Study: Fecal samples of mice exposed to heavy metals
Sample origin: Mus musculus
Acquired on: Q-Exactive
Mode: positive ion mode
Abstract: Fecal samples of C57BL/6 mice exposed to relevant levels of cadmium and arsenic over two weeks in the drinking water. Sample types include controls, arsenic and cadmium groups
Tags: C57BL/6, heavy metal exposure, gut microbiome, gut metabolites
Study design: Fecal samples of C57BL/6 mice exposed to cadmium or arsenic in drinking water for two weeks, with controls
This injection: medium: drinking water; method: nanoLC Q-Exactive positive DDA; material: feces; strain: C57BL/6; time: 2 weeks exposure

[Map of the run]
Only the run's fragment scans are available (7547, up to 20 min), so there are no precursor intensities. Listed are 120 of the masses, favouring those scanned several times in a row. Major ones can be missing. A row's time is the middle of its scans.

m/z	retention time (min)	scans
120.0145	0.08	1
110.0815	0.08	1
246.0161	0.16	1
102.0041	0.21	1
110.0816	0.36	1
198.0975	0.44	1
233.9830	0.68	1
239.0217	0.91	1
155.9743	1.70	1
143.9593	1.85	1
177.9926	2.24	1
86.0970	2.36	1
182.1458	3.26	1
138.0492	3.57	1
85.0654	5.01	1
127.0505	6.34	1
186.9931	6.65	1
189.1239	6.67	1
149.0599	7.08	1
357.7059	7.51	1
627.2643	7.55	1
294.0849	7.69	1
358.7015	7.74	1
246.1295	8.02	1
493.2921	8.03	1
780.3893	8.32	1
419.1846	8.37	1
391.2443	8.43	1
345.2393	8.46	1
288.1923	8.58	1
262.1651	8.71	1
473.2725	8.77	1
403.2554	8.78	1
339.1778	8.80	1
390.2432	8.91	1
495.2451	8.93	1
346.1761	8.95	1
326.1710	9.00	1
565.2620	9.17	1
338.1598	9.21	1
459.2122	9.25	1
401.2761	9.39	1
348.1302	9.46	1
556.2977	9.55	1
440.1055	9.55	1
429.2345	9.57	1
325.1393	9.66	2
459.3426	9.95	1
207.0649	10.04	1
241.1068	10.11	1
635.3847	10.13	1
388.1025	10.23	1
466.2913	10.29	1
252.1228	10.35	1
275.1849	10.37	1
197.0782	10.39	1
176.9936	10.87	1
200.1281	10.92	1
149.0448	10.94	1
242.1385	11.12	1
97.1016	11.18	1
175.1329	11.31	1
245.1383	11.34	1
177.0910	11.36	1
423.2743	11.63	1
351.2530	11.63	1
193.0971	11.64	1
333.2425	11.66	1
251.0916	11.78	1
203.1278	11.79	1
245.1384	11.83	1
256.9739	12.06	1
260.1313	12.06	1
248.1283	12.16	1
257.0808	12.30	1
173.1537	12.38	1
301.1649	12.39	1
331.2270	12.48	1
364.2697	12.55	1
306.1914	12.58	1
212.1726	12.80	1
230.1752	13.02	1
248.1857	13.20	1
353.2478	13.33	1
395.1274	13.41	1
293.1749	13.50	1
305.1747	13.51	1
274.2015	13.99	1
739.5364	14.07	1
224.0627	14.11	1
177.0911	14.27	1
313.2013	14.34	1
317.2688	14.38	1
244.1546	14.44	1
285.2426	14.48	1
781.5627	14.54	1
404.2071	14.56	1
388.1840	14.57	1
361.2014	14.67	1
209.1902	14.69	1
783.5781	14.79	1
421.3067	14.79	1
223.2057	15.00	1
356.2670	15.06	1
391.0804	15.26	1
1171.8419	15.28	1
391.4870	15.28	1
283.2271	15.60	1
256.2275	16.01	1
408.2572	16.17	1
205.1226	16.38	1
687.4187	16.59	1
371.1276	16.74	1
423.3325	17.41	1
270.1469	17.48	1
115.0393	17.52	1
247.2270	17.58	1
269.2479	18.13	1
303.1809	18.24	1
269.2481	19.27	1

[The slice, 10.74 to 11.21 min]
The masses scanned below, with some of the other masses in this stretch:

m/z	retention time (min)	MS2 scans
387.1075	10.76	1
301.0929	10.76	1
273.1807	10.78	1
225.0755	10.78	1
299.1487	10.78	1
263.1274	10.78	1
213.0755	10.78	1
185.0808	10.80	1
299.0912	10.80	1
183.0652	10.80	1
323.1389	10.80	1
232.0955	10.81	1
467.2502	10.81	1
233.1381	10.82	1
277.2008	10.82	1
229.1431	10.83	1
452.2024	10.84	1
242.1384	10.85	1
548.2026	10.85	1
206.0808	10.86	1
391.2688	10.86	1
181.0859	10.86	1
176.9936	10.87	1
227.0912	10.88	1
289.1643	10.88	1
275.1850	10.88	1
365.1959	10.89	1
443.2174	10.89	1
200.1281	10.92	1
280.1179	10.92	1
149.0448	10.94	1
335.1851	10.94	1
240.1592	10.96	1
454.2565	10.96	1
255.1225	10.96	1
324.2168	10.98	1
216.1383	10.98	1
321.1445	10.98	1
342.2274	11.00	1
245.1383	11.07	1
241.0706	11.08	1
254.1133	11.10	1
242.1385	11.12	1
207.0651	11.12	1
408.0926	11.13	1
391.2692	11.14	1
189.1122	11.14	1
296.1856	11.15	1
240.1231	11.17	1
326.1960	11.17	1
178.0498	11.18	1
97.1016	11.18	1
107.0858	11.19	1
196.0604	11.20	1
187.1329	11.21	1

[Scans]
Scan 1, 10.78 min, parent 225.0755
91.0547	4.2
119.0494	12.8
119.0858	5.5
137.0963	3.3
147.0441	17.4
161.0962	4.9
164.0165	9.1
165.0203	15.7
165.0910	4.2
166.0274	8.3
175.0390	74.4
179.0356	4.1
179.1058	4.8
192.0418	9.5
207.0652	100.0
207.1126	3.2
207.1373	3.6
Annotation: C11H12O5, seen as [M+H]+. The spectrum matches Sinapic acid, c1c(C=CC(=O)O)cc(OC)c(O)c1OC (MSI level 2). Belongs to Cinnamic acids and derivatives.
Fragment ions: m/z 91.0547 C7H7+ benzyl/tropylium; m/z 119.0494 C8H7O+ (loss of C3H6O4); m/z 147.0441 C9H7O2+ coumaroyl acylium; m/z 175.0390 C10H7O3+; m/z 207.0652 C11H11O4+ (loss of H2O)

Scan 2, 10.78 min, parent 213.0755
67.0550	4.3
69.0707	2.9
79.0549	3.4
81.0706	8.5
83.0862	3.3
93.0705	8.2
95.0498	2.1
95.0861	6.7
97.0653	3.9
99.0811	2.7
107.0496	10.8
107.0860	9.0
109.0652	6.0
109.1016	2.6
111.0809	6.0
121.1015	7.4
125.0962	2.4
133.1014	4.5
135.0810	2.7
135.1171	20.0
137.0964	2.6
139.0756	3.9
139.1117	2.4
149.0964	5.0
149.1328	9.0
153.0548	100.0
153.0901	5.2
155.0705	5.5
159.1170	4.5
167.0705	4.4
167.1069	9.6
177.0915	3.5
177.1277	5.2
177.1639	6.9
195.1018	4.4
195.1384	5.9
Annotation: Likely formula C10H12O5 ([M+H]+, ion C10H13O5+).
Fragment ions: m/z 67.0550 C5H7+ (loss of C5H6O5); m/z 81.0706 C6H9+ (loss of C4H4O5); m/z 93.0705 C7H9+ (loss of C3H4O5); m/z 95.0861 C7H11+ (loss of C3H2O5); m/z 107.0496 C7H7O+ (loss of C3H6O4); m/z 107.0860 C8H11+ (loss of C2H2O5); m/z 109.0652 C7H9O+ (loss of C3H4O4); m/z 111.0809 C7H11O+ (loss of C3H2O4); m/z 153.0548 C8H9O3+ (loss of C2H4O2); m/z 155.0705 C8H11O3+ (loss of C2H2O2); m/z 167.0705 C9H11O3+ (loss of CH2O2)

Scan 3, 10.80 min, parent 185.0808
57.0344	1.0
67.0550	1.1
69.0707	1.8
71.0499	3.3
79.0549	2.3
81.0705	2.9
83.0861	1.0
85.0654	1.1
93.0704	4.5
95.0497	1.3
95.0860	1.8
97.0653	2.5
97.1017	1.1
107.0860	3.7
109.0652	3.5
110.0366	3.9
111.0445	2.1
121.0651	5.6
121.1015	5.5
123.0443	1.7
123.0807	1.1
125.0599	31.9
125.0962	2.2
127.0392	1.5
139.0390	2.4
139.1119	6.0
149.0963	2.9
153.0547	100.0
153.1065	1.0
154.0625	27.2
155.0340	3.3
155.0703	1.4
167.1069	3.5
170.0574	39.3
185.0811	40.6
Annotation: Tentative: 3,4,5-Trimethoxyphenol (C9H12O4, [M+H]+), COc1cc(O)cc(OC)c1OC, or a close isomer. Compound class: Benzenoids / Phenols.
Fragment ions: m/z 111.0445 C6H7O2+ (loss of C3H6O2); m/z 123.0443 C7H7O2+ (loss of C2H6O2); m/z 125.0599 C7H9O2+ (loss of C2H4O2); m/z 127.0392 C6H7O3+ (loss of C3H6O); m/z 139.0390 C7H7O3+ (loss of C2H6O); m/z 153.0547 C8H9O3+ (loss of CH4O); m/z 154.0625 C8H10O3+•; m/z 155.0340 C7H7O4+ (loss of C2H6); m/z 155.0703 C8H11O3+ (loss of CH2O); m/z 170.0574 C8H10O4+•; m/z 185.0811 C9H13O4+ (precursor)

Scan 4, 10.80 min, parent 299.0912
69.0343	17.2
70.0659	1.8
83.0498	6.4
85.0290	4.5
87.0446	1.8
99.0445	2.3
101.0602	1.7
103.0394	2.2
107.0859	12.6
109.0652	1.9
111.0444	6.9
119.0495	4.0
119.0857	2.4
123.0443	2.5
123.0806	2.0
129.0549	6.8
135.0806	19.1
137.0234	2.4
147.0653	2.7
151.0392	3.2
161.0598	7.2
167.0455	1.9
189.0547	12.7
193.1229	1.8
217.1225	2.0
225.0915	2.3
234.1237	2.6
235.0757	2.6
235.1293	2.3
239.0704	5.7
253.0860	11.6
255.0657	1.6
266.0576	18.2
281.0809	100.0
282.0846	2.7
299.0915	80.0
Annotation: Best ion formula, uncertain: C17H15O5+.
Fragment ions: m/z 69.0343 C4H5O+; m/z 83.0498 C5H7O+; m/z 85.0290 C4H5O2+; m/z 111.0444 C6H7O2+ (loss of C11H8O3); m/z 119.0495 C8H7O+ (loss of C9H8O4); m/z 129.0549 C6H9O3+ (loss of C11H6O2); m/z 135.0806 C9H11O+ (loss of C8H4O4); m/z 161.0598 C10H9O2+ (loss of C7H6O3); m/z 189.0547 C11H9O3+ (loss of C6H6O2); m/z 239.0704 C15H11O3+ (loss of C2H4O2); m/z 253.0860 C16H13O3+ (loss of CH2O2); m/z 266.0576 C16H10O4+•; m/z 281.0809 C17H13O4+ (loss of H2O); m/z 299.0915 C17H15O5+ (precursor)

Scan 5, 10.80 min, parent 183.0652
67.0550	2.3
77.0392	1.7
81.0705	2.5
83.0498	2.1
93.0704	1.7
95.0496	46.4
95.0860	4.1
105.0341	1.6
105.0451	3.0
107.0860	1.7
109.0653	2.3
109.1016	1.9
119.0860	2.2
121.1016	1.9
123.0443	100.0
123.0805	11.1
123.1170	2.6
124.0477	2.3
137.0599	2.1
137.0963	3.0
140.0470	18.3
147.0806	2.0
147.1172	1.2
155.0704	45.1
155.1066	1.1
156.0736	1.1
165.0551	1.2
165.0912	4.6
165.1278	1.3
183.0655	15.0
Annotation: Likely formula C9H10O4 ([M+H]+, ion C9H11O4+).
Candidates for C9H10O4 [M+H]+, with the chance of each: Syringaldehyde, COc1cc(C=O)cc(OC)c1O 0.28; 5-hydroxy-2,4-dimethoxybenzaldehyde, COc1cc(OC)c(C=O)cc1O 0.03; 4-hydroxy-2,5-dimethoxybenzaldehyde, COc1cc(C=O)c(OC)cc1O 0.03; none of these 0.66
Fragment ions: m/z 95.0496 C6H7O+ (loss of C3H4O3); m/z 95.0860 C7H11+ (loss of C2O4); m/z 123.0443 C7H7O2+ (loss of C2H4O2); m/z 140.0470 C7H8O3+•; m/z 155.0704 C8H11O3+ (loss of CO); m/z 183.0655 C9H11O4+ (precursor)

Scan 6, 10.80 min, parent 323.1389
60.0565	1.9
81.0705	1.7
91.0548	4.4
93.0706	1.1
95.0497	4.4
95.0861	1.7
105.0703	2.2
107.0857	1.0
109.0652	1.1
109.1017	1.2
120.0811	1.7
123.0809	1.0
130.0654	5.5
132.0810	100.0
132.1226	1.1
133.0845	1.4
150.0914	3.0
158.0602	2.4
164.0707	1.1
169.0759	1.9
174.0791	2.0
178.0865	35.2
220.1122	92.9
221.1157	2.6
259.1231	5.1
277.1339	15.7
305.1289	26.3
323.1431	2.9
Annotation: Likely formula C19H18N2O3 ([M+H]+, ion C19H19N2O3+).
Candidates for C19H18N2O3 [M+H]+, with the chance of each: O=C(CNC(Cc1ccccc1)C(=O)O)c1c[nH]c2ccccc12 (in silico) 0.19; none of these 0.81
Fragment ions: m/z 91.0548 C7H7+; m/z 95.0497 C6H7O+; m/z 130.0654 C9H8N+ (loss of C10H11NO3); m/z 132.0810 C9H10N+ (loss of C10H9NO3); m/z 178.0865 C10H12NO2+ (loss of C9H7NO); m/z 220.1122 C16H14N+ (loss of C3H5NO3); m/z 259.1231 C18H15N2+ (loss of CH2O2 + H2O); m/z 277.1339 C18H17N2O+ (loss of CH2O2); m/z 305.1289 C19H17N2O2+ (loss of H2O); m/z 323.1431 C19H19N2O3+ (precursor)

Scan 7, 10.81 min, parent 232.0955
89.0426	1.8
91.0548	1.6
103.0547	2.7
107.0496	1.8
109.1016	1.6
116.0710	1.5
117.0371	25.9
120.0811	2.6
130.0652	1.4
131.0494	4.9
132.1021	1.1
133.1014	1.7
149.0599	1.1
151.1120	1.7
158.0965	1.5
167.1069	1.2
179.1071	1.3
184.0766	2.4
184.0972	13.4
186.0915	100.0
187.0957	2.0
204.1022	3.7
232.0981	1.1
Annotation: Composition C13H14NO3+; not identified further. Class: Carboxylic acids and derivatives.
Candidates for C13H13NO3 [M+H]+, with the chance of each: 2-(furan-2-ylamino)-3-phenylpropanoic acid, O=C(O)C(Cc1ccccc1)Nc1ccco1 0.08; O=C(O)C(Cc1ccccc1)N1CC=CC1=O (in silico) 0.04; none of these 0.88
Fragment ions: m/z 131.0494 C9H7O+ (loss of C4H7NO2); m/z 186.0915 C12H12NO+ (loss of CH2O2); m/z 232.0981 C13H14NO3+ (precursor)

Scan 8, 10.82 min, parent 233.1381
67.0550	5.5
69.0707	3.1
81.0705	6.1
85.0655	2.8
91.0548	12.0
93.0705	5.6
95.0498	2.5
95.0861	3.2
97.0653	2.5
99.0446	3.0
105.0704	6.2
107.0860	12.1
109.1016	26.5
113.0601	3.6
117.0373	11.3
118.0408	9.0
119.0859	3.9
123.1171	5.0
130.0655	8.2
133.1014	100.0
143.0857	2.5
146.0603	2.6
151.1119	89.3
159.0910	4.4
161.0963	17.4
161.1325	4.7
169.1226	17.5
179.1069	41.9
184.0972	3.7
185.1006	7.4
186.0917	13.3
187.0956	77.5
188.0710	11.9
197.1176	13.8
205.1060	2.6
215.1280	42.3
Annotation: Likely formula C11H20O5 ([M+H]+, ion C11H21O5+).
Candidates for C11H20O5 [M+H]+, with the chance of each: 3-hydroxyundecanedioic acid, O=C(O)CCCCCCCC(O)CC(=O)O 0.45; none of these 0.55
Fragment ions: m/z 67.0550 C5H7+ (loss of C6H14O5); m/z 81.0705 C6H9+ (loss of C5H12O5); m/z 91.0548 C7H7+; m/z 93.0705 C7H9+; m/z 105.0704 C8H9+; m/z 107.0860 C8H11+; m/z 109.1016 C8H13+ (loss of C3H8O5); m/z 123.1171 C9H15+ (loss of C2H6O5); m/z 133.1014 C10H13+; m/z 151.1119 C10H15O+; m/z 161.0963 C11H13O+; m/z 169.1226 C10H17O2+ (loss of CH2O2 + H2O); m/z 179.1069 C11H15O2+ (loss of 3 H2O); m/z 197.1176 C11H17O3+ (loss of 2 H2O); m/z 215.1280 C11H19O4+ (loss of H2O)

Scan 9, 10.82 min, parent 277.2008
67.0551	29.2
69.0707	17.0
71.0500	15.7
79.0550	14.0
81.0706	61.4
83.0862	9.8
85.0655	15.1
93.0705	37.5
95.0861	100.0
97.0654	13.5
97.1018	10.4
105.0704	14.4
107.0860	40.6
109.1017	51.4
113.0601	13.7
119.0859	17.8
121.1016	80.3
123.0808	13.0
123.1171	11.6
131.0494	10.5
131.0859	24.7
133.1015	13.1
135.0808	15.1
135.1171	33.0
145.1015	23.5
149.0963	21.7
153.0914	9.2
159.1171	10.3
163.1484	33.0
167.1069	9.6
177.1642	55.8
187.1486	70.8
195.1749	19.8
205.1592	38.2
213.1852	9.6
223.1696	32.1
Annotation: Likely formula C14H28O5 ([M+H]+, ion C14H29O5+).
Fragment ions: m/z 67.0551 C5H7+; m/z 69.0707 C5H9+; m/z 71.0500 C4H7O+; m/z 79.0550 C6H7+; m/z 81.0706 C6H9+; m/z 83.0862 C6H11+ (loss of C8H18O5); m/z 85.0655 C5H9O+ (loss of C9H20O4); m/z 93.0705 C7H9+; m/z 95.0861 C7H11+; m/z 97.0654 C6H9O+; m/z 97.1018 C7H13+ (loss of C7H16O5); m/z 105.0704 C8H9+; m/z 107.0860 C8H11+; m/z 109.1017 C8H13+; m/z 113.0601 C6H9O2+; m/z 119.0859 C9H11+; m/z 121.1016 C9H13+; m/z 123.0808 C8H11O+; m/z 123.1171 C9H15+; m/z 131.0859 C10H11+; m/z 133.1015 C10H13+; m/z 135.0808 C9H11O+; m/z 135.1171 C10H15+; m/z 145.1015 C11H13+; m/z 149.0963 C10H13O+; m/z 159.1171 C12H15+; m/z 163.1484 C12H19+; m/z 177.1642 C13H21+; m/z 187.1486 C14H19+; m/z 195.1749 C13H23O+; m/z 205.1592 C14H21O+; m/z 213.1852 C13H25O2+ (loss of CH2O2 + H2O); m/z 223.1696 C14H23O2+ (loss of 3 H2O)

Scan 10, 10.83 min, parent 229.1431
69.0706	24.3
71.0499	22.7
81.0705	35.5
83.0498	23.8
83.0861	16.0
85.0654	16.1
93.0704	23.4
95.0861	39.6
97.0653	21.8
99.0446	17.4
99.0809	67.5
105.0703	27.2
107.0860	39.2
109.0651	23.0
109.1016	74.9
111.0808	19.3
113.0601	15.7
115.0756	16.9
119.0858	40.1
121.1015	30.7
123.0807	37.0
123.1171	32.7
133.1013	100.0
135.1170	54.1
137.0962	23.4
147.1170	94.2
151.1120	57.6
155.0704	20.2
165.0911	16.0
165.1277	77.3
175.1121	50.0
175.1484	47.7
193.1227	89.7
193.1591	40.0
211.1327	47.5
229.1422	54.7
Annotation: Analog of 12-hydroxyjasmonic acid (O=C(O)CC1CCC(=O)C1CC=CCCO); mass difference +2.0157, +H2. Ion C12H21O4+, neutral C12H20O4. The formula is firmer than the structure.
Fragment ions: m/z 81.0705 C6H9+ (loss of C6H12O4); m/z 83.0498 C5H7O+ (loss of C7H14O3); m/z 83.0861 C6H11+ (loss of C6H10O4); m/z 85.0654 C5H9O+ (loss of C7H12O3); m/z 93.0704 C7H9+ (loss of C5H12O4); m/z 95.0861 C7H11+ (loss of C5H10O4); m/z 97.0653 C6H9O+ (loss of C6H12O3); m/z 99.0809 C6H11O+ (loss of C6H10O3); m/z 105.0703 C8H9+; m/z 107.0860 C8H11+ (loss of C4H10O4); m/z 109.0651 C7H9O+ (loss of C5H12O3); m/z 109.1016 C8H13+ (loss of C4H8O4); m/z 111.0808 C7H11O+ (loss of C5H10O3); m/z 113.0601 C6H9O2+ (loss of C6H12O2); m/z 119.0858 C9H11+; m/z 121.1015 C9H13+ (loss of C3H8O4); m/z 123.0807 C8H11O+ (loss of C4H10O3); m/z 123.1171 C9H15+ (loss of C3H6O4); m/z 133.1013 C10H13+; m/z 135.1170 C10H15+ (loss of C2H6O4); m/z 137.0962 C9H13O+ (loss of C3H8O3); m/z 147.1170 C11H15+; m/z 151.1120 C10H15O+ (loss of C2H6O3); m/z 155.0704 C8H11O3+ (loss of C4H10O); m/z 165.0911 C10H13O2+; m/z 165.1277 C11H17O+ (loss of CH2O2 + H2O); m/z 175.1121 C12H15O+ (loss of 3 H2O); m/z 193.1227 C12H17O2+ (loss of 2 H2O); m/z 211.1327 C12H19O3+ (loss of H2O); m/z 229.1422 C12H21O4+ (precursor)

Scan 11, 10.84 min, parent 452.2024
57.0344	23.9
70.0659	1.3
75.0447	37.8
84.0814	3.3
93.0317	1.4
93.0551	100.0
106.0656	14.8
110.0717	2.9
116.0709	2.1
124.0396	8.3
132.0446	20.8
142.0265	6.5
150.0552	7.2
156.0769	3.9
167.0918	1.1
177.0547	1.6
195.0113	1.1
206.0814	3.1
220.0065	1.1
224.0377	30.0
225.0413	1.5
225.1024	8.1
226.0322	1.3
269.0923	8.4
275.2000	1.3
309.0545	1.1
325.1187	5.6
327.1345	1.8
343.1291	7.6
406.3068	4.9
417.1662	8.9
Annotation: Likely formula C21H26N2O8 ([M+NH4]+, ion C21H30N3O8+). Class: Benzene and substituted derivatives.
Candidates for C21H26N2O8 [M+NH4]+, with the chance of each: O=C(Nc1ccc(Cc2ccc(NC(=O)OCC(O)CO)cc2)cc1)OCC(O)CO (in silico) 0.21; O=C(Nc1ccc(Cc2ccc(NC(=O)OC(CO)CO)cc2)cc1)OC(CO)CO 0.06; none of these 0.73
Fragment ions: m/z 57.0344 C3H5O+; m/z 75.0447 C3H7O2+; m/z 93.0551 C3H9O3+; m/z 106.0656 C7H8N+; m/z 124.0396 C6H6NO2+; m/z 132.0446 C8H6NO+; m/z 150.0552 C8H8NO2+; m/z 225.1024 C14H13N2O+; m/z 325.1187 C18H17N2O4+; m/z 343.1291 C18H19N2O5+; m/z 417.1662 C21H25N2O7+ (loss of H2O + NH3)

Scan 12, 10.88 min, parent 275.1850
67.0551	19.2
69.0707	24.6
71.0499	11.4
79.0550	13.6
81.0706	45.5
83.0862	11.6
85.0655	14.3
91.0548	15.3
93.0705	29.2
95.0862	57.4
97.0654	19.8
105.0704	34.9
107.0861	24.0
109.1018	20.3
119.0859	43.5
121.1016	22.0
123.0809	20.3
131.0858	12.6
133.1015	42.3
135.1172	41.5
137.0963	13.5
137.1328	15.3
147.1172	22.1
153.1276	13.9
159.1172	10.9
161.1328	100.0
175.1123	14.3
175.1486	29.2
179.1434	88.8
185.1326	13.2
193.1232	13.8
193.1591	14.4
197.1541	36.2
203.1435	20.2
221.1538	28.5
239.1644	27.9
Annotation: Likely formula C14H26O5 ([M+H]+, ion C14H27O5+).
Fragment ions: m/z 67.0551 C5H7+; m/z 69.0707 C5H9+; m/z 71.0499 C4H7O+; m/z 79.0550 C6H7+; m/z 81.0706 C6H9+ (loss of C8H18O5); m/z 83.0862 C6H11+ (loss of C8H16O5); m/z 85.0655 C5H9O+ (loss of C9H18O4); m/z 91.0548 C7H7+; m/z 93.0705 C7H9+; m/z 95.0862 C7H11+ (loss of C7H16O5); m/z 97.0654 C6H9O+ (loss of C8H18O4); m/z 105.0704 C8H9+; m/z 107.0861 C8H11+; m/z 109.1018 C8H13+ (loss of C6H14O5); m/z 119.0859 C9H11+; m/z 121.1016 C9H13+; m/z 123.0809 C8H11O+; m/z 131.0858 C10H11+; m/z 133.1015 C10H13+; m/z 135.1172 C10H15+; m/z 137.0963 C9H13O+; m/z 137.1328 C10H17+ (loss of C4H10O5); m/z 147.1172 C11H15+; m/z 153.1276 C10H17O+ (loss of C4H10O4); m/z 159.1172 C12H15+; m/z 161.1328 C12H17+; m/z 175.1123 C12H15O+; m/z 175.1486 C13H19+; m/z 179.1434 C12H19O+; m/z 185.1326 C14H17+; m/z 193.1232 C12H17O2+; m/z 193.1591 C13H21O+; m/z 197.1541 C12H21O2+ (loss of C2H6O3); m/z 203.1435 C14H19O+; m/z 221.1538 C14H21O2+ (loss of 3 H2O); m/z 239.1644 C14H23O3+ (loss of 2 H2O)

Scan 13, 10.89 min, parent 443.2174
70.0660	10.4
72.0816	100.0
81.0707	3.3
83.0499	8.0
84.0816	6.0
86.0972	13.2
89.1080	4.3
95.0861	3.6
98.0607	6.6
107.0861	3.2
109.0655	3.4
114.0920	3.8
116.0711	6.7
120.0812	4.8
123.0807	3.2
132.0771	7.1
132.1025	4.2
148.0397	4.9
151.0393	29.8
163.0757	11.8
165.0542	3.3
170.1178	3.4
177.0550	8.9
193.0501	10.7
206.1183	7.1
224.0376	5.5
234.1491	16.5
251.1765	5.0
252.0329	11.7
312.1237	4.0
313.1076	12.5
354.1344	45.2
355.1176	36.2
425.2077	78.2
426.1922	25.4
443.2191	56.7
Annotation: Best ion formula, uncertain: C24H31N2O6+.
Fragment ions: m/z 70.0660 C4H8N+; m/z 72.0816 C4H10N+; m/z 83.0499 C5H7O+; m/z 84.0816 C5H10N+; m/z 86.0972 C5H12N+; m/z 89.1080 C4H13N2+; m/z 98.0607 C5H8NO+; m/z 116.0711 C5H10NO2+; m/z 120.0812 C8H10N+; m/z 132.1025 C6H14NO2+; m/z 148.0397 C8H6NO2+; m/z 151.0393 C8H7O3+; m/z 163.0757 C10H11O2+; m/z 177.0550 C10H9O3+; m/z 193.0501 C10H9O4+; m/z 206.1183 C12H16NO2+; m/z 234.1491 C14H20NO2+; m/z 251.1765 C14H23N2O2+ (loss of C10H8O4); m/z 313.1076 C18H17O5+ (loss of C6H14N2O); m/z 354.1344 C20H20NO5+ (loss of C4H11NO); m/z 355.1176 C20H19O6+ (loss of C4H12N2); m/z 425.2077 C24H29N2O5+ (loss of H2O); m/z 426.1922 C24H28NO6+ (loss of NH3); m/z 443.2191 C24H31N2O6+ (precursor)

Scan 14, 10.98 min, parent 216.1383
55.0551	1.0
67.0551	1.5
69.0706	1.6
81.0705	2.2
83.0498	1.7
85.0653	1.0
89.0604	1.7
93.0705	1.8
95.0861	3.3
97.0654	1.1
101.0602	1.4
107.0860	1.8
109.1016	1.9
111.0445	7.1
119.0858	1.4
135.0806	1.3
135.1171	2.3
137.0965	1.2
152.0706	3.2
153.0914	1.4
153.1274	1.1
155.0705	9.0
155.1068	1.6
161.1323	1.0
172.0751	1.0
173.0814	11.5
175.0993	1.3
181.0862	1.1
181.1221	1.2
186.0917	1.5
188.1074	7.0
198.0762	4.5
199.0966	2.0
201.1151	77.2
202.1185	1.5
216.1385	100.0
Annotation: Composition C14H18NO+; not identified further. This ion alone may not settle the call.
Fragment ions: m/z 95.0861 C7H11+ (loss of C7H7NO); m/z 188.1074 C12H14NO+ (loss of C2H4); m/z 201.1151 C13H15NO+•; m/z 216.1385 C14H18NO+ (precursor)

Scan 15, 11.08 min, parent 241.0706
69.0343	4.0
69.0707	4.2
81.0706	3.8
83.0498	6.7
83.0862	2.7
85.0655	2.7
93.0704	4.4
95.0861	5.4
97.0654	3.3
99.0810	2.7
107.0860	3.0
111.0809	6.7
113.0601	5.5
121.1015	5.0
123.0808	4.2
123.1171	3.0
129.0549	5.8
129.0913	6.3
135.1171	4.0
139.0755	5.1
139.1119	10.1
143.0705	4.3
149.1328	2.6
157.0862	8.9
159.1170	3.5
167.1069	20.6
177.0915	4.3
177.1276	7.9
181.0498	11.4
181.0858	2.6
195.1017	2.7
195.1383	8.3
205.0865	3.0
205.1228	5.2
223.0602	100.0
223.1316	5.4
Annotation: Likely formula C11H12O6 ([M+H]+, ion C11H13O6+).
Fragment ions: m/z 69.0707 C5H9+ (loss of C6H4O6); m/z 83.0498 C5H7O+ (loss of C6H6O5); m/z 93.0704 C7H9+ (loss of C4H4O6); m/z 95.0861 C7H11+ (loss of C4H2O6); m/z 111.0809 C7H11O+ (loss of C4H2O5); m/z 113.0601 C6H9O2+ (loss of C5H4O4); m/z 123.0808 C8H11O+ (loss of C3H2O5); m/z 129.0549 C6H9O3+ (loss of C5H4O3); m/z 139.0755 C8H11O2+ (loss of C3H2O4); m/z 143.0705 C7H11O3+ (loss of C4H2O3); m/z 157.0862 C8H13O3+ (loss of C3O3); m/z 181.0498 C9H9O4+ (loss of C2H4O2); m/z 223.0602 C11H11O5+ (loss of H2O)

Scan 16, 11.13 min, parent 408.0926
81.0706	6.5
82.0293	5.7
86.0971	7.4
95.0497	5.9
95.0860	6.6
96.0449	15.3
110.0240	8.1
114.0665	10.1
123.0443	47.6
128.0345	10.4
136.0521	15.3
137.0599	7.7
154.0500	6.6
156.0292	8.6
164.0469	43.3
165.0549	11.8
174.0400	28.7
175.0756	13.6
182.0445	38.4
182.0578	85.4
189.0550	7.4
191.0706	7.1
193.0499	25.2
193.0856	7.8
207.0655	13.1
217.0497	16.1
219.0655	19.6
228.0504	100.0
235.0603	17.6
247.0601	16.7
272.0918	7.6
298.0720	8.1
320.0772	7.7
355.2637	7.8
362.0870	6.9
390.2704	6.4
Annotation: Formula only (level 4): ion C18H18NO10+; adduct uncertain.
Fragment ions: m/z 81.0706 C6H9+; m/z 82.0293 C4H4NO+; m/z 95.0497 C6H7O+; m/z 95.0860 C7H11+; m/z 96.0449 C5H6NO+; m/z 110.0240 C5H4NO2+; m/z 123.0443 C7H7O2+; m/z 128.0345 C5H6NO3+; m/z 136.0521 C8H8O2+•; m/z 137.0599 C8H9O2+; m/z 154.0500 C7H8NO3+; m/z 156.0292 C6H6NO4+; m/z 164.0469 C9H8O3+•; m/z 165.0549 C9H9O3+; m/z 174.0400 C6H8NO5+; m/z 175.0756 C11H11O2+; m/z 182.0445 C8H8NO4+; m/z 182.0578 C9H10O4+•; m/z 189.0550 C11H9O3+; m/z 191.0706 C11H11O3+; m/z 193.0499 C10H9O4+; m/z 207.0655 C11H11O4+; m/z 217.0497 C12H9O4+ (loss of C6H9NO6); m/z 219.0655 C12H11O4+ (loss of C6H7NO6); m/z 228.0504 C9H10NO6+ (loss of C9H8O4); m/z 235.0603 C12H11O5+ (loss of C6H7NO5); m/z 247.0601 C13H11O5+ (loss of C5H7NO5); m/z 272.0918 C15H14NO4+ (loss of C3H4O6); m/z 298.0720 C16H12NO5+ (loss of C2H6O5); m/z 320.0772 C15H14NO7+ (loss of C3H4O3); m/z 362.0870 C17H16NO8+ (loss of CH2O2)

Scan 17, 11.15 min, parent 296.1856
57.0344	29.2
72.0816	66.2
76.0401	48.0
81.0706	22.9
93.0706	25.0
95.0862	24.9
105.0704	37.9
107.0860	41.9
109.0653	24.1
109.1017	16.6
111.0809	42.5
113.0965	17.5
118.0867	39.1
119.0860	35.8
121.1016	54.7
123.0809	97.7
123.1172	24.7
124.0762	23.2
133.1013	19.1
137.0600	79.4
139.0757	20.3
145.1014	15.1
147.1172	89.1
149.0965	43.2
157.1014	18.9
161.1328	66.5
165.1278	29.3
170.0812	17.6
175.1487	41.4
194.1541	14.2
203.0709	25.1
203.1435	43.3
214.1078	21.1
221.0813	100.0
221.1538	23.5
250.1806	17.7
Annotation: Likely formula C16H25NO4 ([M+H]+, ion C16H26NO4+).
Fragment ions: m/z 57.0344 C3H5O+; m/z 72.0816 C4H10N+; m/z 76.0401 C2H6NO2+; m/z 81.0706 C6H9+; m/z 93.0706 C7H9+; m/z 95.0862 C7H11+; m/z 105.0704 C8H9+ (loss of C8H17NO4); m/z 107.0860 C8H11+ (loss of C8H15NO4); m/z 109.0653 C7H9O+ (loss of C9H17NO3); m/z 109.1017 C8H13+ (loss of C8H13NO4); m/z 111.0809 C7H11O+ (loss of C9H15NO3); m/z 113.0965 C7H13O+ (loss of C9H13NO3); m/z 118.0867 C5H12NO2+ (loss of C11H14O2); m/z 119.0860 C9H11+ (loss of C7H15NO4); m/z 121.1016 C9H13+ (loss of C7H13NO4); m/z 123.0809 C8H11O+ (loss of C8H15NO3); m/z 123.1172 C9H15+ (loss of C7H11NO4); m/z 124.0762 C7H10NO+ (loss of C9H16O3); m/z 133.1013 C10H13+ (loss of C6H13NO4); m/z 137.0600 C8H9O2+ (loss of C8H17NO2); m/z 139.0757 C8H11O2+ (loss of C8H15NO2); m/z 145.1014 C11H13+ (loss of C5H13NO4); m/z 147.1172 C11H15+ (loss of C5H11NO4); m/z 149.0965 C10H13O+ (loss of C6H13NO3); m/z 157.1014 C12H13+; m/z 161.1328 C12H17+ (loss of C4H9NO4); m/z 165.1278 C11H17O+ (loss of C5H9NO3); m/z 170.0812 C8H12NO3+ (loss of C8H14O); m/z 175.1487 C13H19+ (loss of C3H7NO4); m/z 194.1541 C12H20NO+ (loss of C4H6O3); m/z 203.1435 C14H19O+ (loss of C2H7NO3); m/z 214.1078 C10H16NO4+ (loss of C6H10); m/z 221.1538 C14H21O2+ (loss of C2H5NO2); m/z 250.1806 C15H24NO2+ (loss of CH2O2)

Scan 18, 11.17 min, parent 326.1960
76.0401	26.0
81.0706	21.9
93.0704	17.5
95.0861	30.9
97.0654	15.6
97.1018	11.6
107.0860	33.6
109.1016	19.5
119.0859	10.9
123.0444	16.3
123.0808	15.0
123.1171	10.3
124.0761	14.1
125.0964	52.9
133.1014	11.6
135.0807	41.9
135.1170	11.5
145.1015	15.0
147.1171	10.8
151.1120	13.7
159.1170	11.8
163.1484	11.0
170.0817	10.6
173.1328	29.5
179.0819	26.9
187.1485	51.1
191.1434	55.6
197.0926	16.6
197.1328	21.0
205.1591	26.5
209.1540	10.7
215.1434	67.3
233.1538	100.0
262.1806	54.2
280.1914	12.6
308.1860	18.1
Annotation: Composition C17H28NO5+; not identified further.
Fragment ions: m/z 76.0401 C2H6NO2+; m/z 81.0706 C6H9+; m/z 93.0704 C7H9+; m/z 95.0861 C7H11+; m/z 97.0654 C6H9O+; m/z 97.1018 C7H13+; m/z 107.0860 C8H11+; m/z 109.1016 C8H13+; m/z 119.0859 C9H11+; m/z 123.0444 C7H7O2+; m/z 123.0808 C8H11O+; m/z 123.1171 C9H15+; m/z 124.0761 C7H10NO+; m/z 125.0964 C8H13O+; m/z 133.1014 C10H13+ (loss of C7H15NO5); m/z 135.0807 C9H11O+ (loss of C8H17NO4); m/z 135.1170 C10H15+ (loss of C7H13NO5); m/z 145.1015 C11H13+ (loss of C6H15NO5); m/z 147.1171 C11H15+ (loss of C6H13NO5); m/z 151.1120 C10H15O+ (loss of C7H13NO4); m/z 159.1170 C12H15+ (loss of C5H13NO5); m/z 163.1484 C12H19+ (loss of C5H9NO5); m/z 170.0817 C8H12NO3+ (loss of C9H16O2); m/z 173.1328 C13H17+ (loss of C4H11NO5); m/z 187.1485 C14H19+ (loss of C3H9NO5); m/z 191.1434 C13H19O+ (loss of C4H9NO4); m/z 197.1328 C15H17+; m/z 205.1591 C14H21O+ (loss of C3H7NO4); m/z 209.1540 C13H21O2+ (loss of C4H7NO3); m/z 215.1434 C15H19O+; m/z 233.1538 C15H21O2+ (loss of C2H7NO3); m/z 262.1806 C16H24NO2+ (loss of CH2O2 + H2O); m/z 280.1914 C16H26NO3+ (loss of CH2O2); m/z 308.1860 C17H26NO4+ (loss of H2O)

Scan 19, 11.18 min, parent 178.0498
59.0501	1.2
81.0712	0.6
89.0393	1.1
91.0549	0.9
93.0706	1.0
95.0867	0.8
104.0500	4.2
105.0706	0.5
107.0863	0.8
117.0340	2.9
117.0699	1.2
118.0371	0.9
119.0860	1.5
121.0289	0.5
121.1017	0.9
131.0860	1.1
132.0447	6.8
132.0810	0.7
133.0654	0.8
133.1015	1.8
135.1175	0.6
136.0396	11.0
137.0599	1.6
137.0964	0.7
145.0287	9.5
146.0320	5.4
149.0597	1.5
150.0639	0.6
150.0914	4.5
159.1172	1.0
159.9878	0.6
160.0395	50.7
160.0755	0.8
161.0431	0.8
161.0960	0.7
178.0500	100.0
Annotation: Likely formula C9H7NO3 ([M+H]+, ion C9H8NO3+).
Fragment ions: m/z 104.0500 C7H6N+ (loss of C2H2O3); m/z 117.0340 C8H5O+ (loss of CH3NO2); m/z 132.0447 C8H6NO+ (loss of CH2O2); m/z 136.0396 C7H6NO2+ (loss of C2H2O); m/z 160.0395 C9H6NO2+ (loss of H2O); m/z 178.0500 C9H8NO3+ (precursor)

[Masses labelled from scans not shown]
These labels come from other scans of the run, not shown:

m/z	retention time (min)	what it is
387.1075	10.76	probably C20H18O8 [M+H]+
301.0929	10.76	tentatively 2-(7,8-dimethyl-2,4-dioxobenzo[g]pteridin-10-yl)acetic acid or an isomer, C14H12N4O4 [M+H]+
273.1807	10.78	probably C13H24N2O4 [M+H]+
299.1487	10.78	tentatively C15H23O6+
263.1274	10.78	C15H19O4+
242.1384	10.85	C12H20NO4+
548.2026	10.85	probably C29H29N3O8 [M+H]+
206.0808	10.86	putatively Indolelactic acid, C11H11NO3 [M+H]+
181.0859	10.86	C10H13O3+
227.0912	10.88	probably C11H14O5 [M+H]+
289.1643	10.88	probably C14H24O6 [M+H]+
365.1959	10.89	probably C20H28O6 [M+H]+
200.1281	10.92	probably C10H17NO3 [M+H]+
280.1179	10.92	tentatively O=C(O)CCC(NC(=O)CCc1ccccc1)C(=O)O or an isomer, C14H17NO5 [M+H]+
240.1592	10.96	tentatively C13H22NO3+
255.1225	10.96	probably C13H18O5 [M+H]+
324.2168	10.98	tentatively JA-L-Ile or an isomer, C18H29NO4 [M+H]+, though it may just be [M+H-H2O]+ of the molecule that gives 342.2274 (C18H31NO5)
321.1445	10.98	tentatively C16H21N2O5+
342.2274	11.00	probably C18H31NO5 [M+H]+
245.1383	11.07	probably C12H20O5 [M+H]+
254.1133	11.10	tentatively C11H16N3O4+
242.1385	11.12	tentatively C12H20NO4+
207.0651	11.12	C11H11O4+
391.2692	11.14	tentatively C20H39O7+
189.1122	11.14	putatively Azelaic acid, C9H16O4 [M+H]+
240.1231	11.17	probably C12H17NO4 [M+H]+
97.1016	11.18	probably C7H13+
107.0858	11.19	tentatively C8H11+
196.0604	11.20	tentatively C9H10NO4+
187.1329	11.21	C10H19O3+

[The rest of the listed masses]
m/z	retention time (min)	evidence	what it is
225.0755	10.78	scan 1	putatively Sinapic acid, C11H12O5 [M+H]+
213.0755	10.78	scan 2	probably C10H12O5 [M+H]+
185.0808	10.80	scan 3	tentatively 3,4,5-Trimethoxyphenol or an isomer, C9H12O4 [M+H]+
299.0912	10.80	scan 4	tentatively C17H15O5+
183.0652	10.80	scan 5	probably C9H10O4 [M+H]+
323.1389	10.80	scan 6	probably C19H18N2O3 [M+H]+
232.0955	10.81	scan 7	C13H14NO3+
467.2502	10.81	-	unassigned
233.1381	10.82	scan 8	probably C11H20O5 [M+H]+
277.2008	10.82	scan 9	probably C14H28O5 [M+H]+
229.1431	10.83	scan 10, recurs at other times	C12H21O4+ (perhaps background, or a peak's tail)
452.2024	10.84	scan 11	probably C21H26N2O8 [M+NH4]+
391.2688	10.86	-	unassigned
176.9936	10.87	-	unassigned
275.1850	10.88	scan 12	probably C14H26O5 [M+H]+
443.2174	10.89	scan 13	tentatively C24H31N2O6+
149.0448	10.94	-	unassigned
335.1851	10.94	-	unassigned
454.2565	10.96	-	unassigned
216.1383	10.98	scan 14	probably C14H18NO+
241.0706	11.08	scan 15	probably C11H12O6 [M+H]+
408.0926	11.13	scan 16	C18H18NO10+
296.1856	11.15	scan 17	probably C16H25NO4 [M+H]+
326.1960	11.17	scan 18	C17H28NO5+
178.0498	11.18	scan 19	probably C9H7NO3 [M+H]+